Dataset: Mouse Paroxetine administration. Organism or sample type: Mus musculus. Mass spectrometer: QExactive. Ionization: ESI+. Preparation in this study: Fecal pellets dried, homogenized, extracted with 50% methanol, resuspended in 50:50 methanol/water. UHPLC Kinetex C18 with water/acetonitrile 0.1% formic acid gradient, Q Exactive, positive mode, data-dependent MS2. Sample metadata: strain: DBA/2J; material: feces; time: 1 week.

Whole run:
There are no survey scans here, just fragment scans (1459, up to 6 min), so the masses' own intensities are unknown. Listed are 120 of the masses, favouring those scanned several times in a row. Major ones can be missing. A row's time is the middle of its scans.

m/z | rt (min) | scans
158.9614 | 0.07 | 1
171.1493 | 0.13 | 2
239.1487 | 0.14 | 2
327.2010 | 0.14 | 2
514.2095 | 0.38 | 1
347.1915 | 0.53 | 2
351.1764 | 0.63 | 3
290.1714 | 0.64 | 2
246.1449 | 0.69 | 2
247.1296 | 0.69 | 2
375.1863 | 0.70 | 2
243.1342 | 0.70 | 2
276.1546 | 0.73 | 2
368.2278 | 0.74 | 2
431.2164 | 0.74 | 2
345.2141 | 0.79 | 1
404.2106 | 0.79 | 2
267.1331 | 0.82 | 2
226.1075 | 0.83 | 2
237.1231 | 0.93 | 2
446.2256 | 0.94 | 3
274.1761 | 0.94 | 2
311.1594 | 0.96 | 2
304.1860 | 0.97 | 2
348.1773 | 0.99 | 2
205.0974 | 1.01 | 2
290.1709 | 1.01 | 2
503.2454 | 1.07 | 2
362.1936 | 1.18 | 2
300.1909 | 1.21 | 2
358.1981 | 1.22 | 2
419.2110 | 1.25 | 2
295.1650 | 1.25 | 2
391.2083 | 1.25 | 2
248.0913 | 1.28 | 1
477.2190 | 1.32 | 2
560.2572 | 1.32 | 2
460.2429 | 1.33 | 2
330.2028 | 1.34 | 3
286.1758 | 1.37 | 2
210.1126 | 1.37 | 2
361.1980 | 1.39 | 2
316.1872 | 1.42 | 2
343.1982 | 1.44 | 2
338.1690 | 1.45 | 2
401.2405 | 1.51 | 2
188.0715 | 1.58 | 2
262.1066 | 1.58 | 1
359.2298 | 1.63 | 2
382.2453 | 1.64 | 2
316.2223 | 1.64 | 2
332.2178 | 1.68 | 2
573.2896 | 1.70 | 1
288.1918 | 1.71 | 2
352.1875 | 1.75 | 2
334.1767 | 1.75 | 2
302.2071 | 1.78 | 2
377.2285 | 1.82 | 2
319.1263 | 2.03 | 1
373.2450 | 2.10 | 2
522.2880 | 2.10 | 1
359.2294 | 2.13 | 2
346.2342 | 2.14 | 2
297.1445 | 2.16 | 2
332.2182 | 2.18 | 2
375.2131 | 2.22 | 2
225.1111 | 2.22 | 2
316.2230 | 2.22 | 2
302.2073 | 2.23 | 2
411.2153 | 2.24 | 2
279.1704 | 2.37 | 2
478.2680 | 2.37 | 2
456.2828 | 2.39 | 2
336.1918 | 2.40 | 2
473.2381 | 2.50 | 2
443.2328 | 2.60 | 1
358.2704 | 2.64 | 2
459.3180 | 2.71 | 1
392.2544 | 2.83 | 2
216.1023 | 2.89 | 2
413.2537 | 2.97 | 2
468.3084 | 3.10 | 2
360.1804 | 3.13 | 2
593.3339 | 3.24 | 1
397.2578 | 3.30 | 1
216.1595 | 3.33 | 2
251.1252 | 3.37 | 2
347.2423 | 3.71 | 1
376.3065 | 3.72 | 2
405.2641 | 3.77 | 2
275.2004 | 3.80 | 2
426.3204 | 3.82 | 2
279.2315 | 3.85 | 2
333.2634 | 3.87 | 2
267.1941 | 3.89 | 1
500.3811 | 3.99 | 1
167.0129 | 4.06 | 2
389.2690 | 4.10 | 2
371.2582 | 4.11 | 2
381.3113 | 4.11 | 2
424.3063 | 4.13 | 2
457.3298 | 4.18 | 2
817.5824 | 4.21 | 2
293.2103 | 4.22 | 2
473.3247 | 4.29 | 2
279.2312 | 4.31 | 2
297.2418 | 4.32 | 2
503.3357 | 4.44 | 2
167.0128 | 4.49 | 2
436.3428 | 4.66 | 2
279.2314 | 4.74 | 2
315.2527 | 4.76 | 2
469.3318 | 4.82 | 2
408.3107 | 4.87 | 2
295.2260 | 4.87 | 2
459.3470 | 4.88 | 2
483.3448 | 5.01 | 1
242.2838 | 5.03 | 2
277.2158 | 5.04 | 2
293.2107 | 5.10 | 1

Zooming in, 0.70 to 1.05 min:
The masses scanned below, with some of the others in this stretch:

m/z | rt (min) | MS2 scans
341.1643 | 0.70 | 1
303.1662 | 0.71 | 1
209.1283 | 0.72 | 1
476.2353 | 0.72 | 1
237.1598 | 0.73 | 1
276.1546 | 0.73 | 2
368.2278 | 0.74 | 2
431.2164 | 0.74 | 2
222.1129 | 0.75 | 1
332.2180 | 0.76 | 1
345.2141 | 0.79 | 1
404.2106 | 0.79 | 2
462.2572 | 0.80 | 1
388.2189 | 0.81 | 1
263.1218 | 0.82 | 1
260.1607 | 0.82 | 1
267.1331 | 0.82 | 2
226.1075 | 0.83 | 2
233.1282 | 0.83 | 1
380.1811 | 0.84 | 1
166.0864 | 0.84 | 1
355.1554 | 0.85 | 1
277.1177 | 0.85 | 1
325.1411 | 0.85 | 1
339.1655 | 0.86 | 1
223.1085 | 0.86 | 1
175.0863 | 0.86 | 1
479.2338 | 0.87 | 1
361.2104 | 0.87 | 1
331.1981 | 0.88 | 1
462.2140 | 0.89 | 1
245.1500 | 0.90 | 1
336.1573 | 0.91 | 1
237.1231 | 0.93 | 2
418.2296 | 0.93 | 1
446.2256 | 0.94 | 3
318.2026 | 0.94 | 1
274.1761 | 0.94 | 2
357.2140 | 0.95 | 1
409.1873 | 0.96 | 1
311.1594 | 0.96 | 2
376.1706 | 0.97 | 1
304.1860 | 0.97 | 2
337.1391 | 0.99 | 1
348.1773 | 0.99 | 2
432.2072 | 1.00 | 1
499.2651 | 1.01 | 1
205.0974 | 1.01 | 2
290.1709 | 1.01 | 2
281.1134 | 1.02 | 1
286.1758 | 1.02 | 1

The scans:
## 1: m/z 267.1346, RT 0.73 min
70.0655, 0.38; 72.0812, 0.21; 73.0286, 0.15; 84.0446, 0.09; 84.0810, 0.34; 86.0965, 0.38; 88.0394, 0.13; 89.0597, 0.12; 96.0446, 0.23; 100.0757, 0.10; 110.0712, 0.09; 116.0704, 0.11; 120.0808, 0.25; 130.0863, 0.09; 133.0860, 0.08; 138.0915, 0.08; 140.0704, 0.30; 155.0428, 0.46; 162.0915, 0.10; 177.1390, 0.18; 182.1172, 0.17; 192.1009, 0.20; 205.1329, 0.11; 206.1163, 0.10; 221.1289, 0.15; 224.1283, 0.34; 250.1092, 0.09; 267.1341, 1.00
Best ion formula, uncertain: C13H19N2O4+.
Annotated peaks:
267.1341: precursor
224.1283: C12H18NO3+ loss of HNCO
221.1289: C12H17N2O2+ loss of CH2O2
205.1329: C12H17N2O+ loss of CH2O3
192.1009: C11H14NO2+ loss of C2H5NO2
182.1172: C10H16NO2+ loss of C3H3NO2
177.1390: C11H17N2+ loss of C2H2O4
162.0915: C10H12NO+
140.0704: C7H10NO2+
138.0915: C8H12NO+
133.0860: C6H13O3+
130.0863: C6H12NO2+
120.0808: C8H10N+
116.0704: C5H10NO2+
100.0757: C5H10NO+
96.0446: C5H6NO+
89.0597: C4H9O2+
88.0394: C3H6NO2+
86.0965: C5H12N+
84.0810: C5H10N+
84.0446: C4H6NO+
73.0286: C3H5O2+
72.0812: C4H10N+
70.0655: C4H8N+

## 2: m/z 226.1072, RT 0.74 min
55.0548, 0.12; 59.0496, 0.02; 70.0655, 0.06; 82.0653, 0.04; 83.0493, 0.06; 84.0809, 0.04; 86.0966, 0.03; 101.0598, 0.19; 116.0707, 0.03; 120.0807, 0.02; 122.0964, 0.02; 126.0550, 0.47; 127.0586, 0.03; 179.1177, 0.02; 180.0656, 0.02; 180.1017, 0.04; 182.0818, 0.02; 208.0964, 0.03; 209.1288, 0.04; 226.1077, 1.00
The ion is C11H16NO4+.
Annotated peaks:
226.1077: precursor
208.0964: C11H14NO3+ loss of H2O
182.0818: C9H12NO3+ loss of C2H4O
180.1017: C10H14NO2+ loss of CH2O2
180.0656: C9H10NO3+ loss of C2H6O
126.0550: C6H8NO2+
122.0964: C8H12N+
120.0807: C8H10N+
116.0707: C5H10NO2+
101.0598: C5H9O2+
86.0966: C5H12N+
84.0809: C5H10N+
83.0493: C5H7O+
82.0653: C5H8N+
70.0655: C4H8N+
59.0496: C3H7O+
55.0548: C4H7+

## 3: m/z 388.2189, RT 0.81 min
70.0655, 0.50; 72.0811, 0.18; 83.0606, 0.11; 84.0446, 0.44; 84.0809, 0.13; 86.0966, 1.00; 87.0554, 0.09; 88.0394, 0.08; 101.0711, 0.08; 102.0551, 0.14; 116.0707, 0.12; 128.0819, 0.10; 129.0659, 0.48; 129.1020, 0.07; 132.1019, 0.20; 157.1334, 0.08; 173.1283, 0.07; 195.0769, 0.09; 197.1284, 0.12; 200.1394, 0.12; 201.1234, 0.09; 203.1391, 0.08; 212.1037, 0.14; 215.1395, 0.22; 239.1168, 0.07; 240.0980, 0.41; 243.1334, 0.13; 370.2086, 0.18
[M+H]+ of C16H29N5O6; a weak lead is Gln-Gln-Leu, CC(C)CC(NC(=O)C(CCC(N)=O)NC(=O)C(N)CCC(N)=O)C(=O)O or something close to it. Class: Polypeptides.
Annotated peaks:
370.2086: C16H28N5O5+ loss of H2O
243.1334: C11H19N2O4+
240.0980: C10H14N3O4+
215.1395: C10H19N2O3+
212.1037: C9H14N3O3+
203.1391: C9H19N2O3+
201.1234: C9H17N2O3+
200.1394: C9H18N3O2+
197.1284: C10H17N2O2+
195.0769: C9H11N2O3+
173.1283: C8H17N2O2+
157.1334: C8H17N2O+
132.1019: C6H14NO2+
129.1020: C6H13N2O+
129.0659: C5H9N2O2+
128.0819: C5H10N3O+
116.0707: C5H10NO2+
102.0551: C4H8NO2+
101.0711: C4H9N2O+
88.0394: C3H6NO2+
87.0554: C3H7N2O+
86.0966: C5H12N+
84.0809: C5H10N+
84.0446: C4H6NO+
83.0606: C4H7N2+
72.0811: C4H10N+
70.0655: C4H8N+
Ranked candidates for C16H29N5O6 [M+H]+:
Gln-Gln-Leu, CC(C)CC(NC(=O)C(CCC(N)=O)NC(=O)C(N)CCC(N)=O)C(=O)O, p=0.43
Gln-Gln-Ile, CCC(C)C(NC(=O)C(CCC(N)=O)NC(=O)C(N)CCC(N)=O)C(=O)O, p=0.10
something else, p=0.47

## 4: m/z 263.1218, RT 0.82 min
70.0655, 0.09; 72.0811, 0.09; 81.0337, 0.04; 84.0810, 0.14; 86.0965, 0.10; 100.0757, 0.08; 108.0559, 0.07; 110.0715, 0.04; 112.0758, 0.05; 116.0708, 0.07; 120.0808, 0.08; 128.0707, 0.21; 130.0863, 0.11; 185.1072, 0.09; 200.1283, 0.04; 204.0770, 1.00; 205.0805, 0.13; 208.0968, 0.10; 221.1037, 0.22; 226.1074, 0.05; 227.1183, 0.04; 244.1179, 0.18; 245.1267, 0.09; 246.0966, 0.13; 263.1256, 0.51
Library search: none. No confident formula. Mass differences fit NH3 to 246.0966. Fragments with one fitting formula: 120.0808 C8H10N+, 86.0965 C5H12N+, 84.0810 C5H10N+, 72.0811 C4H10N+, 70.0655 C4H8N+.

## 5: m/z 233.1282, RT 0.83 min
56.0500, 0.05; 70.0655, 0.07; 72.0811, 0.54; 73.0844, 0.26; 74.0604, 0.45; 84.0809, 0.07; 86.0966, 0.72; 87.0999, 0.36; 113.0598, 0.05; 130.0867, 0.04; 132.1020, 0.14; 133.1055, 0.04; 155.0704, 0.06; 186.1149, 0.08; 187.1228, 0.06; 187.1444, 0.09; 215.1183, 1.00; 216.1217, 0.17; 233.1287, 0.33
Best ion formula, uncertain: C13H17N2O2+. This ion alone may not settle the call.
Annotated peaks:
233.1287: precursor
215.1183: C13H15N2O+ loss of H2O
187.1228: C12H15N2+ loss of CH2O2
130.0867: C6H12NO2+
113.0598: C6H9O2+
86.0966: C5H12N+
84.0809: C5H10N+
74.0604: C3H8NO+
72.0811: C4H10N+
70.0655: C4H8N+
56.0500: C3H6N+

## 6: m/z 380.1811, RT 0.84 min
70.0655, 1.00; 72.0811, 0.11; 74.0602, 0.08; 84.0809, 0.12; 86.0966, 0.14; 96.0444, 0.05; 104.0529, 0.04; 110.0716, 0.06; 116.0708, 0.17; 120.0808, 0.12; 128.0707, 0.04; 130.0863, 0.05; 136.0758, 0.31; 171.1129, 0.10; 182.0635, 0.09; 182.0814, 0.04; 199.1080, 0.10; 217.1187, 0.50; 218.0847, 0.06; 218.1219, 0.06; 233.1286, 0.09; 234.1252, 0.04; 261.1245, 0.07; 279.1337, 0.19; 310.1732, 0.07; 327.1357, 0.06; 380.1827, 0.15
Likely formula C18H25N3O6 ([M+H]+, ion C18H26N3O6+).
Annotated peaks:
380.1827: precursor
327.1357: C18H19N2O4+ loss of 2 H2O + NH3
279.1337: C14H19N2O4+
261.1245: C14H17N2O3+
233.1286: C13H17N2O2+
217.1187: C9H17N2O4+
199.1080: C9H15N2O3+
182.0814: C9H12NO3+
171.1129: C8H15N2O2+
136.0758: C8H10NO+
130.0863: C6H12NO2+
128.0707: C6H10NO2+
120.0808: C8H10N+
116.0708: C5H10NO2+
110.0716: C5H8N3+
96.0444: C5H6NO+
86.0966: C5H12N+
84.0809: C5H10N+
74.0602: C3H8NO+
72.0811: C4H10N+
70.0655: C4H8N+
Ranked candidates for C18H25N3O6 [M+H]+:
Tyr-Pro-Thr, CC(O)C(NC(=O)C1CCCN1C(=O)C(N)Cc1ccc(O)cc1)C(=O)O, p=0.49
Thr-Pro-Tyr, CC(O)C(N)C(=O)N1CCCC1C(=O)NC(Cc1ccc(O)cc1)C(=O)O, p=0.04
something else, p=0.47

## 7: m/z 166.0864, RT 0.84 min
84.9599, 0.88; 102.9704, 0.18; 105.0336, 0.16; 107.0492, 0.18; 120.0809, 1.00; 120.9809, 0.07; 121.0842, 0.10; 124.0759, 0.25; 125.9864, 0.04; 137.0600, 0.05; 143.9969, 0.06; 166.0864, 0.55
The ion is C9H12NO2+. Possibly formed in the source.
Annotated peaks:
166.0864: precursor
137.0600: C8H9O2+ loss of CH3N
124.0759: C7H10NO+ loss of C2H2O
120.0809: C8H10N+ loss of CH2O2
107.0492: C7H7O+ loss of C2H5NO
105.0336: C7H5O+ loss of C2H7NO

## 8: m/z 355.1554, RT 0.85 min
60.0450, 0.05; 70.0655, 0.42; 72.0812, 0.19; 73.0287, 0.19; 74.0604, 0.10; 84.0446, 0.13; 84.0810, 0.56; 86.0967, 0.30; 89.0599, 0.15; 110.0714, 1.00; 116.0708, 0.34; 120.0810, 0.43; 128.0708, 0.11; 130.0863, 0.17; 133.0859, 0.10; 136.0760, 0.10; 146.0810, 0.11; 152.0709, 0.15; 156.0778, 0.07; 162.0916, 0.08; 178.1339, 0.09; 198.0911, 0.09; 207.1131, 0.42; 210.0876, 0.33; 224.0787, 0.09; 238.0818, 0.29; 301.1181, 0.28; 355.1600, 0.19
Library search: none. No confident formula. Fragments with one fitting formula: 152.0709 C8H10NO2+, 146.0810 C6H12NO3+, 136.0760 C8H10NO+, 128.0708 C6H10NO2+, 120.0810 C8H10N+, 116.0708 C5H10NO2+, 89.0599 C4H9O2+, 86.0967 C5H12N+, 84.0810 C5H10N+, 84.0446 C4H6NO+, 74.0604 C3H8NO+, 73.0287 C3H5O2+, 72.0812 C4H10N+, 70.0655 C4H8N+. Possible markers: 120.0810 (phenylalanine immonium), 86.0967 (leucine or isoleucine immonium), 84.0810 (lysine or pipecolate immonium).

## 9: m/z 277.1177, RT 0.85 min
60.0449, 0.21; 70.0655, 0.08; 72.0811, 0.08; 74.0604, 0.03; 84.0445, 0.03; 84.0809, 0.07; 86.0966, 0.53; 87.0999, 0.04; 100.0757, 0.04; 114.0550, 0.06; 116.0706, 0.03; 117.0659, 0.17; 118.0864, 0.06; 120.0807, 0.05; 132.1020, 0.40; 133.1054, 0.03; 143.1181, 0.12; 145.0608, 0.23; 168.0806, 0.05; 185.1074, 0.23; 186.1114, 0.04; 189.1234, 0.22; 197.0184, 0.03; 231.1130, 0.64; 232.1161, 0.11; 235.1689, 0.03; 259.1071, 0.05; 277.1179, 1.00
Best ion formula, uncertain: C14H17N2O4+.
Annotated peaks:
277.1179: precursor
259.1071: C14H15N2O3+ loss of H2O
231.1130: C13H15N2O2+ loss of CH2O2
185.1074: C12H13N2+ loss of C2H4O4
168.0806: C12H10N+
145.0608: C5H9N2O3+
120.0807: C8H10N+
118.0864: C5H12NO2+
117.0659: C4H9N2O2+
116.0706: C5H10NO2+
114.0550: C5H8NO2+
100.0757: C5H10NO+
86.0966: C5H12N+
84.0809: C5H10N+
84.0445: C4H6NO+
74.0604: C3H8NO+
72.0811: C4H10N+
70.0655: C4H8N+
60.0449: C2H6NO+

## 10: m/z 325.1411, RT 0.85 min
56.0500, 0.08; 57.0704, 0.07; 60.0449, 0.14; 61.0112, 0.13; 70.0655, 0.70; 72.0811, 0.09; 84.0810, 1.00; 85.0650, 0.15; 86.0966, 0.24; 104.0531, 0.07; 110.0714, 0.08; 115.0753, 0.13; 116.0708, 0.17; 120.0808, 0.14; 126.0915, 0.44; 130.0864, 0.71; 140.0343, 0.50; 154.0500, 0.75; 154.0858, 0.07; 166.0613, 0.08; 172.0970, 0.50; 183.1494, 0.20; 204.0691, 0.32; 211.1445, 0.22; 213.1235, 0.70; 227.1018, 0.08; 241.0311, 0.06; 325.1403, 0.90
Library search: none. No confident formula. Fragments with one fitting formula: 140.0343 C6H6NO3+, 120.0808 C8H10N+, 116.0708 C5H10NO2+, 86.0966 C5H12N+, 85.0650 C5H9O+, 84.0810 C5H10N+, 72.0811 C4H10N+, 70.0655 C4H8N+, 60.0449 C2H6NO+, 57.0704 C4H9+, 56.0500 C3H6N+. Possible markers: 86.0966 (leucine or isoleucine immonium), 84.0810 (lysine or pipecolate immonium), 70.0655 (proline immonium).

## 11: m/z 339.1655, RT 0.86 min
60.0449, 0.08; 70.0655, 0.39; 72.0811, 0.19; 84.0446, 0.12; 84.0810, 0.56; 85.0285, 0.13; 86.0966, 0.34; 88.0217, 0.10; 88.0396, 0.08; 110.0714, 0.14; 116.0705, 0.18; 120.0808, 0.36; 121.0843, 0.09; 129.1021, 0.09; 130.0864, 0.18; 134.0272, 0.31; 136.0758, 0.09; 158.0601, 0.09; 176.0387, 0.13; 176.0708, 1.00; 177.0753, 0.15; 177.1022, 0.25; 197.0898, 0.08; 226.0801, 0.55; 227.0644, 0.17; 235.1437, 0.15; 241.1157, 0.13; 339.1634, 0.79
Best ion formula, uncertain: C13H24N4NaO5+. This scan alone may not settle the call.
Annotated peaks:
339.1634: precursor
241.1157: C9H18N2NaO4+ loss of C4H6N2O
227.0644: C7H12N2NaO5+
226.0801: C7H13N3NaO4+
197.0898: C7H14N2NaO3+
177.1022: C10H13N2O+
176.0708: C10H10NO2+
158.0601: C10H8NO+
136.0758: C8H10NO+
130.0864: C6H12NO2+
129.1021: C6H13N2O+
120.0808: C8H10N+
116.0705: C5H10NO2+
110.0714: C5H8N3+
88.0396: C3H6NO2+
86.0966: C5H12N+
85.0285: C4H5O2+
84.0810: C5H10N+
84.0446: C4H6NO+
72.0811: C4H10N+
70.0655: C4H8N+
60.0449: C2H6NO+

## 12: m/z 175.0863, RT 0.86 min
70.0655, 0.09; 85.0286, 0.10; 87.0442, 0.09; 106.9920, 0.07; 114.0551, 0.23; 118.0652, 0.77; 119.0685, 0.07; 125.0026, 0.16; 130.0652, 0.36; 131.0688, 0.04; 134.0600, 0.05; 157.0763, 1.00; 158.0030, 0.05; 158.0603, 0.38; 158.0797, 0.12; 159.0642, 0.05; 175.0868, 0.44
[M+H]+ of C10H10N2O; best candidate, uncertain: 2-amino-1-(1H-indol-3-yl)ethanone, NCC(=O)c1c[nH]c2ccccc12.
Annotated peaks:
175.0868: precursor
158.0603: C10H8NO+ loss of NH3
157.0763: C10H9N2+ loss of H2O
134.0600: C8H8NO+ loss of C2H3N
130.0652: C9H8N+ loss of CH3NO
118.0652: C8H8N+ loss of C2H3NO
70.0655: C4H8N+
Ranked candidates for C10H10N2O [M+H]+:
2-amino-1-(1H-indol-3-yl)ethanone, NCC(=O)c1c[nH]c2ccccc12, p=0.61
something else, p=0.39

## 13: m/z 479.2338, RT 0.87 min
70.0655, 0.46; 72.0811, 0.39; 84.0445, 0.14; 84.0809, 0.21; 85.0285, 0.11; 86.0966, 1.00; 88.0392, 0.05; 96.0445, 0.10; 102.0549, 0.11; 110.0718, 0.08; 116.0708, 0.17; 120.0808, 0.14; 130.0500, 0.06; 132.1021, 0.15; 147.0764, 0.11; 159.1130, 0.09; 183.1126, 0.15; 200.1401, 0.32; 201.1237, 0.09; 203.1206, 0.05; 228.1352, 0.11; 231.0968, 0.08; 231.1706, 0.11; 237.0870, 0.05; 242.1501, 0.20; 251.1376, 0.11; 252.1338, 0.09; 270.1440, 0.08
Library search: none. Tentative formulas, best first: C19H35N4O10+ 0.08. Fragments with one fitting formula: 159.1130 C7H15N2O2+, 147.0764 C5H11N2O3+, 130.0500 C5H8NO3+, 120.0808 C8H10N+, 116.0708 C5H10NO2+, 102.0549 C4H8NO2+, 88.0392 C3H6NO2+, 86.0966 C5H12N+, 85.0285 C4H5O2+, 84.0809 C5H10N+, 84.0445 C4H6NO+, 72.0811 C4H10N+, 70.0655 C4H8N+. Possible markers: 86.0966 (leucine or isoleucine immonium), 84.0809 (lysine or pipecolate immonium), 70.0655 (proline immonium).

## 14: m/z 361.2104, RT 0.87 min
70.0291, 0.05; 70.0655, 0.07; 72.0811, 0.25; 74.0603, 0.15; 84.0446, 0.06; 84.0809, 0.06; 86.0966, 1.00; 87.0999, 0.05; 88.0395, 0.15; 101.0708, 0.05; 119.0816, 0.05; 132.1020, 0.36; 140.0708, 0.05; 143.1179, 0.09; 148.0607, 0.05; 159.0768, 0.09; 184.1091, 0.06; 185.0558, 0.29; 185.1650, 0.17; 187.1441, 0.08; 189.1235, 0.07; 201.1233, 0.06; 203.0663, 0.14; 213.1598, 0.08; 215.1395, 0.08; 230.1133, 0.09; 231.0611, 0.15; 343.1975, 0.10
Likely formula C15H28N4O6 ([M+H]+, ion C15H29N4O6+).
Annotated peaks:
343.1975: C15H27N4O5+ loss of H2O
231.0611: C8H11N2O6+
230.1133: C9H16N3O4+
215.1395: C10H19N2O3+
213.1598: C11H21N2O2+
203.0663: C7H11N2O5+
201.1233: C9H17N2O3+
189.1235: C8H17N2O3+
187.1441: C9H19N2O2+
185.1650: C10H21N2O+
185.0558: C7H9N2O4+
184.1091: C8H14N3O2+
159.0768: C6H11N2O3+
148.0607: C5H10NO4+
143.1179: C7H15N2O+
140.0708: C7H10NO2+
132.1020: C6H14NO2+
119.0816: C4H11N2O2+
101.0708: C4H9N2O+
88.0395: C3H6NO2+
86.0966: C5H12N+
84.0809: C5H10N+
84.0446: C4H6NO+
74.0603: C3H8NO+
72.0811: C4H10N+
70.0655: C4H8N+
70.0291: C3H4NO+

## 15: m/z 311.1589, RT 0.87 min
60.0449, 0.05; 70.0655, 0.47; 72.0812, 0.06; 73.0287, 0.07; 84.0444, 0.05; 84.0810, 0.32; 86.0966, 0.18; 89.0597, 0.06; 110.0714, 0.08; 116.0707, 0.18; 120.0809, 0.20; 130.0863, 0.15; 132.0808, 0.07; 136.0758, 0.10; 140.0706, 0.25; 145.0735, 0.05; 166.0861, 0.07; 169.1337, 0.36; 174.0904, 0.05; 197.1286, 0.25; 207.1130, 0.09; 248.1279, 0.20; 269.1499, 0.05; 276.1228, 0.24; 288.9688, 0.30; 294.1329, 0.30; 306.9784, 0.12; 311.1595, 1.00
Best ion formula, uncertain: C15H23N2O5+.
Annotated peaks:
311.1595: precursor
294.1329: C15H20NO5+ loss of NH3
276.1228: C15H18NO4+ loss of H2O + NH3
269.1499: C13H21N2O4+ loss of C2H2O
248.1279: C14H18NO3+ loss of CH5NO2
207.1130: C11H15N2O2+
197.1286: C10H17N2O2+
169.1337: C9H17N2O+
166.0861: C9H12NO2+
140.0706: C7H10NO2+
136.0758: C8H10NO+
132.0808: C9H10N+
130.0863: C6H12NO2+
120.0809: C8H10N+
116.0707: C5H10NO2+
89.0597: C4H9O2+
86.0966: C5H12N+
84.0810: C5H10N+
84.0444: C4H6NO+
73.0287: C3H5O2+
72.0812: C4H10N+
70.0655: C4H8N+
60.0449: C2H6NO+

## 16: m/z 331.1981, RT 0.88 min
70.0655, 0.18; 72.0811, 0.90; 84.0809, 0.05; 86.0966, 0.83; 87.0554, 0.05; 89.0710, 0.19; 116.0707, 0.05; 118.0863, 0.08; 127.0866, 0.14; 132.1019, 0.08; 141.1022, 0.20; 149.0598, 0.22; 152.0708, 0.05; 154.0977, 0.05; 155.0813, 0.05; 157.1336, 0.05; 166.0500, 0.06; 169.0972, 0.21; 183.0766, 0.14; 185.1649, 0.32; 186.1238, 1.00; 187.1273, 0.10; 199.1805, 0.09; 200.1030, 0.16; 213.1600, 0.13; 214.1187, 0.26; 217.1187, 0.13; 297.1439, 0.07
[M+H]+ of C14H26N4O5; a weak lead is Asn-Val-Val, CC(C)C(NC(=O)C(NC(=O)C(N)CC(N)=O)C(C)C)C(=O)O or something close to it. Class: Polypeptides.
Annotated peaks:
217.1187: C9H17N2O4+
214.1187: C9H16N3O3+
213.1600: C11H21N2O2+
200.1030: C8H14N3O3+
199.1805: C11H23N2O+
186.1238: C8H16N3O2+
185.1649: C10H21N2O+
183.0766: C8H11N2O3+
169.0972: C8H13N2O2+
166.0500: C8H8NO3+
157.1336: C8H17N2O+
155.0813: C7H11N2O2+
154.0977: C7H12N3O+
152.0708: C8H10NO2+
149.0598: C9H9O2+
141.1022: C7H13N2O+
132.1019: C6H14NO2+
127.0866: C6H11N2O+
118.0863: C5H12NO2+
116.0707: C5H10NO2+
89.0710: C3H9N2O+
87.0554: C3H7N2O+
86.0966: C5H12N+
84.0809: C5H10N+
72.0811: C4H10N+
70.0655: C4H8N+
Ranked candidates for C14H26N4O5 [M+H]+:
Asn-Val-Val, CC(C)C(NC(=O)C(NC(=O)C(N)CC(N)=O)C(C)C)C(=O)O, p=0.37
something else, p=0.63

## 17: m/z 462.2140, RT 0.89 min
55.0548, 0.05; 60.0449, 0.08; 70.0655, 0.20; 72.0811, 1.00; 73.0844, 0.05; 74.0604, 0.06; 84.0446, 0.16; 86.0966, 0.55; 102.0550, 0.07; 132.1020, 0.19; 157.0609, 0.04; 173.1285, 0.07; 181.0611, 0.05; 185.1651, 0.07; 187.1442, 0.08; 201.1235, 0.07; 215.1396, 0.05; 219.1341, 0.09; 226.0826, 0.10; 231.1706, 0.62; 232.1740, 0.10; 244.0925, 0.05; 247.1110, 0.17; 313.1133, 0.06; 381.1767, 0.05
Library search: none. No confident formula. Fragments with one fitting formula: 102.0550 C4H8NO2+, 86.0966 C5H12N+, 84.0446 C4H6NO+, 74.0604 C3H8NO+, 72.0811 C4H10N+, 70.0655 C4H8N+, 60.0449 C2H6NO+. Possible markers: 86.0966 (leucine or isoleucine immonium), 84.0446 (glutamate or glutamine fragment), 70.0655 (proline immonium).

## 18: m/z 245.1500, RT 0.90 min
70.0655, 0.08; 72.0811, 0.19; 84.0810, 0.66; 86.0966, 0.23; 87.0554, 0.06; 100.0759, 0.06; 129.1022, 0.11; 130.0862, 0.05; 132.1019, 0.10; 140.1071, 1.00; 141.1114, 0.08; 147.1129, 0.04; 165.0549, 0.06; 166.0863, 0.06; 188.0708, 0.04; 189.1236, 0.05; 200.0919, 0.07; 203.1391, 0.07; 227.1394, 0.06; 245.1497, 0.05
The ion is C11H21N2O4+. Class: Carboxylic acids and derivatives.
Annotated peaks:
245.1497: precursor
227.1394: C11H19N2O3+ loss of H2O
203.1391: C9H19N2O3+ loss of C2H2O
200.0919: C9H14NO4+ loss of C2H7N
189.1236: C8H17N2O3+ loss of C3H4O
166.0863: C9H12NO2+
147.1129: C6H15N2O2+ loss of C5H6O2
140.1071: C8H14NO+
132.1019: C6H14NO2+
130.0862: C6H12NO2+
129.1022: C6H13N2O+
100.0759: C5H10NO+
87.0554: C3H7N2O+
86.0966: C5H12N+
84.0810: C5H10N+
72.0811: C4H10N+
70.0655: C4H8N+

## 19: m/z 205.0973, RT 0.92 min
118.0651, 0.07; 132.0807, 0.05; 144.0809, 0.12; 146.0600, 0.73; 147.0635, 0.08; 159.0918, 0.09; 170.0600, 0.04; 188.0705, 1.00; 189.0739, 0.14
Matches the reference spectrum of Tryptophan. Formula C11H12N2O2, ion [M+H]+, structure NC(Cc1c[nH]c2ccccc12)C(=O)O. The isomer O=C(O)CNCc1c[nH]c2ccccc12 fits about as well. Compound class: Organoheterocyclic compounds / Indoles and derivatives.
Annotated peaks:
188.0705: C11H10NO2+ loss of NH3
170.0600: C11H8NO+ loss of H2O + NH3
159.0918: C10H11N2+ loss of CH2O2
146.0600: C9H8NO+ loss of C2H5NO
144.0809: C10H10N+ loss of CH3NO2
132.0807: C9H10N+ loss of C2H3NO2
118.0651: C8H8N+ loss of C3H5NO2

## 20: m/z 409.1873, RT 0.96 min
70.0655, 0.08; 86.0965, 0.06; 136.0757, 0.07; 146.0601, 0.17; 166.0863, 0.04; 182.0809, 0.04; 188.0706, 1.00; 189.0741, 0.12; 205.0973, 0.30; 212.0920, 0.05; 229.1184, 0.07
Appears at about the same time as scan 19, and the two masses fit one molecule, C11H12N2O2, as [M+H]+ there and [2M+H]+ here. That would make the ion C22H25N4O4+.
Annotated peaks:
229.1184: C10H17N2O4+
212.0920: C10H14NO4+
205.0973: C11H13N2O2+
188.0706: C11H10NO2+
182.0809: C9H12NO3+
166.0863: C9H12NO2+
146.0601: C9H8NO+
136.0757: C8H10NO+
86.0965: C5H12N+
70.0655: C4H8N+

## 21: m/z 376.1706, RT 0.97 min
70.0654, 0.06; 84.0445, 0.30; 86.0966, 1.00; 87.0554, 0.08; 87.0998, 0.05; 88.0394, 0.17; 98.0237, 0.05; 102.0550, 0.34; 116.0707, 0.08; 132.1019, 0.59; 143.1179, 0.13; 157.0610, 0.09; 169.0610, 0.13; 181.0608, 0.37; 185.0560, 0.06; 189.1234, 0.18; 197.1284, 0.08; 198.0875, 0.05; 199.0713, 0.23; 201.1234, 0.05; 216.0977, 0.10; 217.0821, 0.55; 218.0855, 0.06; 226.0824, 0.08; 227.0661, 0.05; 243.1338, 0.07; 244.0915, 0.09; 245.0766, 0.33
Likely formula C15H25N3O8 ([M+H]+, ion C15H26N3O8+). Class: Polypeptides.
Annotated peaks:
245.0766: C9H13N2O6+
244.0915: C9H14N3O5+
243.1338: C11H19N2O4+
227.0661: C9H11N2O5+
226.0824: C9H12N3O4+
217.0821: C8H13N2O5+
216.0977: C8H14N3O4+
201.1234: C9H17N2O3+
199.0713: C8H11N2O4+
198.0875: C8H12N3O3+
197.1284: C10H17N2O2+
189.1234: C8H17N2O3+
185.0560: C7H9N2O4+
181.0608: C8H9N2O3+
169.0610: C7H9N2O3+
157.0610: C6H9N2O3+
143.1179: C7H15N2O+
132.1019: C6H14NO2+
116.0707: C5H10NO2+
102.0550: C4H8NO2+
98.0237: C4H4NO2+
88.0394: C3H6NO2+
87.0554: C3H7N2O+
86.0966: C5H12N+
84.0445: C4H6NO+
70.0654: C4H8N+
Ranked candidates for C15H25N3O8 [M+H]+:
Asp-Glu-Leu, CC(C)CC(NC(=O)C(CCC(=O)O)NC(=O)C(N)CC(=O)O)C(=O)O, p=0.10
Asp-Glu-Ile, CCC(C)C(NC(=O)C(CCC(=O)O)NC(=O)C(N)CC(=O)O)C(=O)O, p=0.07
Glu-Asp-Ile, CCC(C)C(NC(=O)C(CC(=O)O)NC(=O)C(N)CCC(=O)O)C(=O)O, p=0.04
something else, p=0.79

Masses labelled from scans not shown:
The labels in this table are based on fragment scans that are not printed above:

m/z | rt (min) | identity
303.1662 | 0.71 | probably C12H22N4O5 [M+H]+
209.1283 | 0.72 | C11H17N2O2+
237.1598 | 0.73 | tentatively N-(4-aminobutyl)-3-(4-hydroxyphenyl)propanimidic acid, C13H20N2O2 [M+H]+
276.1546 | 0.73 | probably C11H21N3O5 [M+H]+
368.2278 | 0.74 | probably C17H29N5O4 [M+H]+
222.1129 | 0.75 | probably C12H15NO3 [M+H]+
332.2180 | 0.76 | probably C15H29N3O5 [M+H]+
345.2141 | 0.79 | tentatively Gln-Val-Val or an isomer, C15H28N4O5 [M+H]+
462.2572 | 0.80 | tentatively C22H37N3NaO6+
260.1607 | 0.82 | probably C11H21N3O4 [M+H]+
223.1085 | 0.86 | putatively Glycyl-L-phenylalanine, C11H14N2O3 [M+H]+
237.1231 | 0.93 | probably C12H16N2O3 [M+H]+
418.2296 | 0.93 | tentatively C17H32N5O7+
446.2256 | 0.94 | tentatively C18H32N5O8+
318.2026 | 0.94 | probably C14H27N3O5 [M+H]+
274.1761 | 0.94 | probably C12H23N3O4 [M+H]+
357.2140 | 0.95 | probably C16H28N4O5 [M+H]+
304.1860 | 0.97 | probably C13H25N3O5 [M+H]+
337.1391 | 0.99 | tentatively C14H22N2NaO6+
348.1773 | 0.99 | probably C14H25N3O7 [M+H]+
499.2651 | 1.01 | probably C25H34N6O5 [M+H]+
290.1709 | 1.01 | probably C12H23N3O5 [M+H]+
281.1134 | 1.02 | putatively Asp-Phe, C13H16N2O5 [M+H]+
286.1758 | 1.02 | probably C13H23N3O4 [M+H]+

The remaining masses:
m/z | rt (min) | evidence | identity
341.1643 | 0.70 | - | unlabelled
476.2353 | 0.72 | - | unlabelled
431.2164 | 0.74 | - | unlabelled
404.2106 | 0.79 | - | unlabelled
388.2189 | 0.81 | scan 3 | tentatively Gln-Gln-Leu or an isomer, C16H29N5O6 [M+H]+
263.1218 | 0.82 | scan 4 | unlabelled
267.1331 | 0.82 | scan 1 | tentatively C13H19N2O4+
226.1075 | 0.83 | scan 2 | C11H16NO4+
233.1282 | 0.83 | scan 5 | tentatively C13H17N2O2+
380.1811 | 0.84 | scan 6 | probably C18H25N3O6 [M+H]+
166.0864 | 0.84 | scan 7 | C9H12NO2+
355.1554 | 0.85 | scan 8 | unlabelled
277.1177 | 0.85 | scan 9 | tentatively C14H17N2O4+
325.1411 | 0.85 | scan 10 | unlabelled
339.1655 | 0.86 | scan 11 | tentatively C13H24N4NaO5+
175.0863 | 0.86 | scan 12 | tentatively 2-amino-1-(1H-indol-3-yl)ethanone, C10H10N2O [M+H]+
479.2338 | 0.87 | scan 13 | unlabelled
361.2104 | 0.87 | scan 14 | probably C15H28N4O6 [M+H]+
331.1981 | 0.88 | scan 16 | tentatively Asn-Val-Val or an isomer, C14H26N4O5 [M+H]+
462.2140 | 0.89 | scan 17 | unlabelled
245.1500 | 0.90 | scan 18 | C11H21N2O4+
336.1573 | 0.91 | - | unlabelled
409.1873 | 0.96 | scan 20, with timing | probably [2M+H]+ of the molecule that gives 205.0974 (putatively Tryptophan or an isomer)
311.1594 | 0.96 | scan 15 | tentatively C15H23N2O5+
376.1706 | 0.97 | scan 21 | probably C15H25N3O8 [M+H]+
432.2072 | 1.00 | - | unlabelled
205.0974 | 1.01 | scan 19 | putatively Tryptophan or an isomer, C11H12N2O2 [M+H]+

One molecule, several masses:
- At 1.01 min, 2 masses probably come from one molecule, putatively Tryptophan or an isomer (C11H12N2O2): 205.0974 [M+H]+ and 409.1873 [2M+H]+.